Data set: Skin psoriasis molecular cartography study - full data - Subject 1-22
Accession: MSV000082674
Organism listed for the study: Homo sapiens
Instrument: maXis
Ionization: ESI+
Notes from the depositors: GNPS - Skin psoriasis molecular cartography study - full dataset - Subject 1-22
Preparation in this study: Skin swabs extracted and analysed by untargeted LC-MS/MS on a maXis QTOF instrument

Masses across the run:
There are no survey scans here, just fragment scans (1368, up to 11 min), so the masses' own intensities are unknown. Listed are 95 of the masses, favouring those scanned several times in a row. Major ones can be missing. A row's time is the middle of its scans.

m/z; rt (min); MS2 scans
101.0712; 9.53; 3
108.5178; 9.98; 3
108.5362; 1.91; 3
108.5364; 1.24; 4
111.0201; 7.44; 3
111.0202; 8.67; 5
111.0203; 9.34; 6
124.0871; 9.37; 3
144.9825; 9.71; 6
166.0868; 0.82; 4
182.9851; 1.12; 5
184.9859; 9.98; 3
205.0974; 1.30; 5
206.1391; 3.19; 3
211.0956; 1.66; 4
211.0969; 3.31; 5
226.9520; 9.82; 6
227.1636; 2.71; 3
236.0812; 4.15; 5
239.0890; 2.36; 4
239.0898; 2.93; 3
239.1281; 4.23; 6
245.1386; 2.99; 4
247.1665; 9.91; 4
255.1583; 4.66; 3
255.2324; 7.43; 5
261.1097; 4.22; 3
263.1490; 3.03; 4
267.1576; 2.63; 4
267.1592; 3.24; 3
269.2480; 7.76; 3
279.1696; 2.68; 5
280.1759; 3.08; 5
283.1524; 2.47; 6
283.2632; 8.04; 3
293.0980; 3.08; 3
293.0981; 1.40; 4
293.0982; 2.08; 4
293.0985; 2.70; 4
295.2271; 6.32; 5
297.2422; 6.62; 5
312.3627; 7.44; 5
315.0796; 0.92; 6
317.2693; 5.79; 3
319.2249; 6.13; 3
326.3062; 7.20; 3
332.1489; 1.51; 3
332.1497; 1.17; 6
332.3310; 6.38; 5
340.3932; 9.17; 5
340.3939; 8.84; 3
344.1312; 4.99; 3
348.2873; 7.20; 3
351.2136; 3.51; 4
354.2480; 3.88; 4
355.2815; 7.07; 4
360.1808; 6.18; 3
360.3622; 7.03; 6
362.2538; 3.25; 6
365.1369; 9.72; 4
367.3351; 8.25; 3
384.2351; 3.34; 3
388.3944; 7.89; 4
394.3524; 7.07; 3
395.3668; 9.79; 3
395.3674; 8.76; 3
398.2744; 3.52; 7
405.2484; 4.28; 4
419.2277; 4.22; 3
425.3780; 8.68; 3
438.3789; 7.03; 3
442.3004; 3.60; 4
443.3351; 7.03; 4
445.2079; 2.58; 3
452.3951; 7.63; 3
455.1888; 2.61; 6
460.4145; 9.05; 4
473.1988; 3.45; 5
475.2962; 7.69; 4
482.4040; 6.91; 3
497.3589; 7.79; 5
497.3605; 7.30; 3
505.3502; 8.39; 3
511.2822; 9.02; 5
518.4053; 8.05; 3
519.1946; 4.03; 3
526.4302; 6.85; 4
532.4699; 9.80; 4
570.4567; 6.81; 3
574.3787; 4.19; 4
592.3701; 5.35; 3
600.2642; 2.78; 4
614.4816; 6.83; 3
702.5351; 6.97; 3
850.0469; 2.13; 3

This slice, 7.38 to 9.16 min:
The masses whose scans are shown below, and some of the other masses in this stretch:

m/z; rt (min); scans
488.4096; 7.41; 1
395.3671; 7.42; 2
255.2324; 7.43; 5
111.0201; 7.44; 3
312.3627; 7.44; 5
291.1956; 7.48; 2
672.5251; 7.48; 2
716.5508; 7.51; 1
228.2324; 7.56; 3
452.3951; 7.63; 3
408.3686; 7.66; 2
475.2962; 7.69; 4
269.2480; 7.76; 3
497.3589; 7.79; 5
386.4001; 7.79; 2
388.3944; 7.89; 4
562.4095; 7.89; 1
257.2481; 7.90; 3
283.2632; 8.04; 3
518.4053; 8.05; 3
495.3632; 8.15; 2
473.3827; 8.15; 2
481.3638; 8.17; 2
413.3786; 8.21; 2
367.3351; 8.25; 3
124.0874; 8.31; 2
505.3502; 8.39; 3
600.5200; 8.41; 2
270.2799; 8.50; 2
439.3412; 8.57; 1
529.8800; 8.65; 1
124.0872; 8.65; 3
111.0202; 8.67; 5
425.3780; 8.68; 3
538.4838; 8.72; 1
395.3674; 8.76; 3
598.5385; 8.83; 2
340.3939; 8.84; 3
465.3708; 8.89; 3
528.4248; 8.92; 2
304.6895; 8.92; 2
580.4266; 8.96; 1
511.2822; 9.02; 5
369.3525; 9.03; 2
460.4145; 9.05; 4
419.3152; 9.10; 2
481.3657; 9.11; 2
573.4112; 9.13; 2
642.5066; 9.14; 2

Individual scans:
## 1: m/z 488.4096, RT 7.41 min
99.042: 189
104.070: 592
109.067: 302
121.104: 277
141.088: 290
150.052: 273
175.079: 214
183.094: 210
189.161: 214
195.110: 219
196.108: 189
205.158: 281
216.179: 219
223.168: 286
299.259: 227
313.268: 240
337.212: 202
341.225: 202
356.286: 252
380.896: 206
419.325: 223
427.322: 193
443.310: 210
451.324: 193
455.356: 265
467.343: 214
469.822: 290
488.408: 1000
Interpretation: Tentative composition C31H54NO3+. Much of the strong signal is not assigned to this ion.

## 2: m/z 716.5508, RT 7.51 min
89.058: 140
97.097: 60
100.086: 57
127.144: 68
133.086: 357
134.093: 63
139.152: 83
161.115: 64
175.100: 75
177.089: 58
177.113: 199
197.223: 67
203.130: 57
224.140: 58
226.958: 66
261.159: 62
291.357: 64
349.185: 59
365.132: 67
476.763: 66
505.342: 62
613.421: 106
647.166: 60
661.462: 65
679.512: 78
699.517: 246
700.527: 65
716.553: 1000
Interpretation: Tentative composition C36H78NO12+.

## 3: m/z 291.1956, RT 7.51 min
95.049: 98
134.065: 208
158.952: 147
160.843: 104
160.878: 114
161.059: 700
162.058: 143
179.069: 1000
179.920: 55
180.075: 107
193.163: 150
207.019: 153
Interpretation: Ion formula C18H27O3+; adduct and structure open. This scan alone may not settle the call.

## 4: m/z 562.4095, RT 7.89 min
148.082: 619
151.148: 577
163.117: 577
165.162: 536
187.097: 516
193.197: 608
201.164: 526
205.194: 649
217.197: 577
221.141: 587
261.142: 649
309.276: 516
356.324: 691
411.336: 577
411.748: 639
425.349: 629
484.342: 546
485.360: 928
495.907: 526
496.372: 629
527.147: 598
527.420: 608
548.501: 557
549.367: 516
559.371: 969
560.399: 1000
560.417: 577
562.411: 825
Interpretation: Tentative composition C33H56NO6+. Much of the strong signal is not assigned to this ion.

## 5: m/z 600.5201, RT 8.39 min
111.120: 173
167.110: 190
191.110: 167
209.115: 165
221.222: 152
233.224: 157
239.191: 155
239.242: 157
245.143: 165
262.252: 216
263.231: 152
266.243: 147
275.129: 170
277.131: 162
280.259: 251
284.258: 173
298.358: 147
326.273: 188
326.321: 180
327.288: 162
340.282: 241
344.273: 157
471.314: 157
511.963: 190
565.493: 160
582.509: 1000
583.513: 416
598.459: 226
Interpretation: Tentative composition C35H70NO6+. Much of the strong signal is not assigned to this ion.

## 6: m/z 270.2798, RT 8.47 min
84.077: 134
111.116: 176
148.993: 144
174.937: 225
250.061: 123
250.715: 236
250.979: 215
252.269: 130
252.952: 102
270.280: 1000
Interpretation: Tentative composition C17H36NO+. This scan alone may not settle the call.

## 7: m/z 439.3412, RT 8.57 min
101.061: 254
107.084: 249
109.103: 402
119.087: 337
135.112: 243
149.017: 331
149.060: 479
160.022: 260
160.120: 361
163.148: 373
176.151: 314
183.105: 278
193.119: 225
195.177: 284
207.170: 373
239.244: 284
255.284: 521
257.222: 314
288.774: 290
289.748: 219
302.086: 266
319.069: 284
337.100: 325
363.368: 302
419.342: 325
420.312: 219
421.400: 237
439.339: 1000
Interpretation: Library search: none. Formula: undetermined. By mass alone: 163.148 C12H19+, 135.112 C5H15N2O2+, 101.061 C5H9O2+.

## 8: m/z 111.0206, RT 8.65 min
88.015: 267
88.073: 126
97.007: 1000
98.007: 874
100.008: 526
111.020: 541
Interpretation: Tentative composition C2H8O3P+. Much of the strong signal is not assigned to this ion.

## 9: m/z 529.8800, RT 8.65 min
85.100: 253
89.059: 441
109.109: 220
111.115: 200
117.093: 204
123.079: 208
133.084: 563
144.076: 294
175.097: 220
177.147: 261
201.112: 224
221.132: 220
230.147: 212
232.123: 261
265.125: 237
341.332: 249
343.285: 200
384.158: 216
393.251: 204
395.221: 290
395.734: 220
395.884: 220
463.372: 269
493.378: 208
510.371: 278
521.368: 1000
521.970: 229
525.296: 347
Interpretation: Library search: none. Formula: undetermined. By mass alone: 89.059 C4H9O2+, 85.100 C6H13+.

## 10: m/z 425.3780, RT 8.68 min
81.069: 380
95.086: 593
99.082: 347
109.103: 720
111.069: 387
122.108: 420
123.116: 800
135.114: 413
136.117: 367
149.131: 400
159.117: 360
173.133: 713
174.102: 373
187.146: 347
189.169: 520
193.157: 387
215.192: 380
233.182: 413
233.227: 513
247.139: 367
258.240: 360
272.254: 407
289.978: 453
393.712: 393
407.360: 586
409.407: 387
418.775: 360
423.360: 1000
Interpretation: Tentative composition C30H49O+. Much of the strong signal is not assigned to this ion.

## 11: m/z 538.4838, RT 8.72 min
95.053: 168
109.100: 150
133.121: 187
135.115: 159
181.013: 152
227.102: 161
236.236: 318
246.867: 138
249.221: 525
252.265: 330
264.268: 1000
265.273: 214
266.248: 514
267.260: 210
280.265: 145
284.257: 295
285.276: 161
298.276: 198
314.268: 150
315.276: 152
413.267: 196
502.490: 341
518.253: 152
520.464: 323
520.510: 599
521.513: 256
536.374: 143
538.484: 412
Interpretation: Tentative composition C33H64NO4+. Much of the strong signal is not assigned to this ion.

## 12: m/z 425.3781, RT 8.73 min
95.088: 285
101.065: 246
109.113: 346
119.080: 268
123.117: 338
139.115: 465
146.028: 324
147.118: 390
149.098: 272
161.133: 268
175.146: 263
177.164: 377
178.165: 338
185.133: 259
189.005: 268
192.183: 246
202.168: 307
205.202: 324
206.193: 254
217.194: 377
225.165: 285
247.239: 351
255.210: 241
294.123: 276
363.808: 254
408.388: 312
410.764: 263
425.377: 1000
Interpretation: Tentative composition C30H49O+. Much of the strong signal is not assigned to this ion.

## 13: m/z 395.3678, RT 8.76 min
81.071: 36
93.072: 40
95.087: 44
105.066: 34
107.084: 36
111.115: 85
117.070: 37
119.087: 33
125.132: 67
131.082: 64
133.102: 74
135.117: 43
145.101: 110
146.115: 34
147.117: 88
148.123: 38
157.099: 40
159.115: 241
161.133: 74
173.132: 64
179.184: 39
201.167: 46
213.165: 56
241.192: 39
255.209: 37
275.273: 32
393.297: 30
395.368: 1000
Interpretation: Tentative composition C29H47+.
Assigned peaks:
  117.070: C9H9+
  119.087: C9H11+
  125.132: C9H17+
  133.102: C10H13+
  135.117: C10H15+
  145.101: C11H13+
  147.117: C11H15+
  159.115: C12H15+
  161.133: C12H17+
  173.132: C13H17+
  213.165: C16H21+
  255.209: C19H27+
  275.273: C20H35+
  395.368: precursor
Ranked candidates:
  0.14 CC=C(CCC(C)C1CCC2C3CC=C4C=CCCC4(C)C3CCC12C)C(C)C as [M+H]+
  0.10 CCC(CCC(C)C1CCC2C3C=CC4=CC=CCC4(C)C3CCC12C)C(C)C as [M+H]+
  0.07 CCC(C=CC(C)C1CCC2C3CC=C4C=CCCC4(C)C3CCC12C)C(C)C as [M+H]+
  0.07 Ikshusterol, CCC(CCC(C)C1CCC2C3C(O)C=C4CC(O)CCC4(C)C3CCC12C)C(C)C as [M+H-2H2O]+
  0.04 Stigmast-4-ene-3,6-diol, CCC(CCC(C)C1CCC2C3CC(O)C4=CC(O)CCC4(C)C3CCC12C)C(C)C as [M+H-2H2O]+
  0.58 none of these

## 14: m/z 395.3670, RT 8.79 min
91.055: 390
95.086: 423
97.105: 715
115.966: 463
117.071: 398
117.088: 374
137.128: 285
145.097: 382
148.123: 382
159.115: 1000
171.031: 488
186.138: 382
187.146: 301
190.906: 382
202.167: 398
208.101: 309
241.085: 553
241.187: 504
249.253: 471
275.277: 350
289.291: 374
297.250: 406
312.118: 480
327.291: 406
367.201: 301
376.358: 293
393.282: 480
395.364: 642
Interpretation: Tentative composition C29H47+. This scan alone may not settle the call. Much of the strong signal is not assigned to this ion.

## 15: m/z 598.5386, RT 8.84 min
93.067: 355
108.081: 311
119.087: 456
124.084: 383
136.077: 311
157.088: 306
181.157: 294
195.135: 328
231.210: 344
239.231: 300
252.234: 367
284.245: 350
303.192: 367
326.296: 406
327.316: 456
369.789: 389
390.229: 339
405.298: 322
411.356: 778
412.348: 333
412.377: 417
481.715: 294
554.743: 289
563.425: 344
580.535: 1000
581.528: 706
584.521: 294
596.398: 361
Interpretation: Tentative composition C36H72NO5+. Much of the strong signal is not assigned to this ion.

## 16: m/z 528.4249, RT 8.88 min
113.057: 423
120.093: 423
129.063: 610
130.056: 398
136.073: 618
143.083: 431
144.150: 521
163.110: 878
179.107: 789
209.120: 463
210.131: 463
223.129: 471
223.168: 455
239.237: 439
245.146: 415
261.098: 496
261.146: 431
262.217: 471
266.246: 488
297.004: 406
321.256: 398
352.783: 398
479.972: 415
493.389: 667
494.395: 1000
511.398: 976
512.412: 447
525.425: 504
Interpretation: Tentative composition C30H58NO6+.

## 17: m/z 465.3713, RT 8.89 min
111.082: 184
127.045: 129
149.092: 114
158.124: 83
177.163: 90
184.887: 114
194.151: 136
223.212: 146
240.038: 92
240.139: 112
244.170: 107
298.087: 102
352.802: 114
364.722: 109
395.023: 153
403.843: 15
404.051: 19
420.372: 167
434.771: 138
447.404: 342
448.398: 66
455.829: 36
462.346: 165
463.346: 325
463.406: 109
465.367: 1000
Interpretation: Tentative composition C30H50NaO2+. Another ion of the same compound would help confirm this. Much of the strong signal is not assigned to this ion.

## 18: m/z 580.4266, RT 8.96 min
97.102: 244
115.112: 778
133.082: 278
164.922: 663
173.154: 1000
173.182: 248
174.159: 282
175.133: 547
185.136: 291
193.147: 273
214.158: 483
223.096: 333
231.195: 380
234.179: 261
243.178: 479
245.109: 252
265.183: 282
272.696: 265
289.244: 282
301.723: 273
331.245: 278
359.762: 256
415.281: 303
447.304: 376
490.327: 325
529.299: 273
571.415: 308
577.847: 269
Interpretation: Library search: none. Formula: undetermined. By mass alone: 173.154 C10H21O2+, 97.102 C7H13+.

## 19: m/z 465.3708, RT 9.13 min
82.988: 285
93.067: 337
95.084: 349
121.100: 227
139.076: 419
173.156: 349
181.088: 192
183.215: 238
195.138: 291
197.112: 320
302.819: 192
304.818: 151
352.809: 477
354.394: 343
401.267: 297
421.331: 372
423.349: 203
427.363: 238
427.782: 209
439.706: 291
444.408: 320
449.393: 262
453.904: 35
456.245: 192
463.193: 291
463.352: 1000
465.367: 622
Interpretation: Tentative composition C30H50NaO2+. Another ion of the same compound would help confirm this. Much of the strong signal is not assigned to this ion.

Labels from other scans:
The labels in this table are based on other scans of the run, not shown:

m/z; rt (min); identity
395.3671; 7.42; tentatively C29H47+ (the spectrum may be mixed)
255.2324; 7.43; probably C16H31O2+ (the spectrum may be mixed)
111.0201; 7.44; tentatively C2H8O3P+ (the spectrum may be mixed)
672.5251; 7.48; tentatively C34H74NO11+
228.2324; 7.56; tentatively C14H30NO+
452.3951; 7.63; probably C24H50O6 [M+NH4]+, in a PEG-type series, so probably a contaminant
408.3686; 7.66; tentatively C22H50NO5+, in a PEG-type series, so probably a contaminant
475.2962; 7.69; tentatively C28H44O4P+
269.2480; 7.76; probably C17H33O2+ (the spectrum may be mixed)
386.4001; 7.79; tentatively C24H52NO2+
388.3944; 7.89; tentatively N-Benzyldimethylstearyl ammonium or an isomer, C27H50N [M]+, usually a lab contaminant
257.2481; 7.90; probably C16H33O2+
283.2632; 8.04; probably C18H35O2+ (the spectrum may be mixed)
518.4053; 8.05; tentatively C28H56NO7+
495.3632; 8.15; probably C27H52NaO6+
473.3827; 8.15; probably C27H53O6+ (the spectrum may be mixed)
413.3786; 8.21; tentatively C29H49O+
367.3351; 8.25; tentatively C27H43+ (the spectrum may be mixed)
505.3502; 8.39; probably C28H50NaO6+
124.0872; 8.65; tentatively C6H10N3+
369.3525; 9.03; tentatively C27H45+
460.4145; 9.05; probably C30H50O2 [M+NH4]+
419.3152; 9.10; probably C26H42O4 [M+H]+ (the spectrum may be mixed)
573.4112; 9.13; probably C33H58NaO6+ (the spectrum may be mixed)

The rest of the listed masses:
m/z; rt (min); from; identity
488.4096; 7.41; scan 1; tentatively C31H54NO3+ (the spectrum may be mixed)
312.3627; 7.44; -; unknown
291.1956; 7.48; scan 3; probably C18H27O3+
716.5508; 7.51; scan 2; tentatively C36H78NO12+
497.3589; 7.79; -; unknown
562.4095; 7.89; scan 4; tentatively C33H56NO6+ (the spectrum may be mixed)
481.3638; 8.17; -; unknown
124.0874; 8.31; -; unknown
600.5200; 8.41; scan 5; tentatively C35H70NO6+ (the spectrum may be mixed)
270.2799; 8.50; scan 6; tentatively C17H36NO+
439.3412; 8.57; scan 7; unknown
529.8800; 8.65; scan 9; unknown
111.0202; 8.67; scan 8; tentatively C2H8O3P+ (the spectrum may be mixed)
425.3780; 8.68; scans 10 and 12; tentatively C30H49O+ (the spectrum may be mixed)
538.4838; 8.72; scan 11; tentatively C33H64NO4+ (the spectrum may be mixed)
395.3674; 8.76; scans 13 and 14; tentatively C29H47+
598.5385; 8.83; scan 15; tentatively C36H72NO5+ (the spectrum may be mixed)
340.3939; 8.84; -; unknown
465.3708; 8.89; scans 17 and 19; tentatively C30H50NaO2+ (the spectrum may be mixed)
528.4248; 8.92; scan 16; tentatively C30H58NO6+
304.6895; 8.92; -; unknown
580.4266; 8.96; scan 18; unknown
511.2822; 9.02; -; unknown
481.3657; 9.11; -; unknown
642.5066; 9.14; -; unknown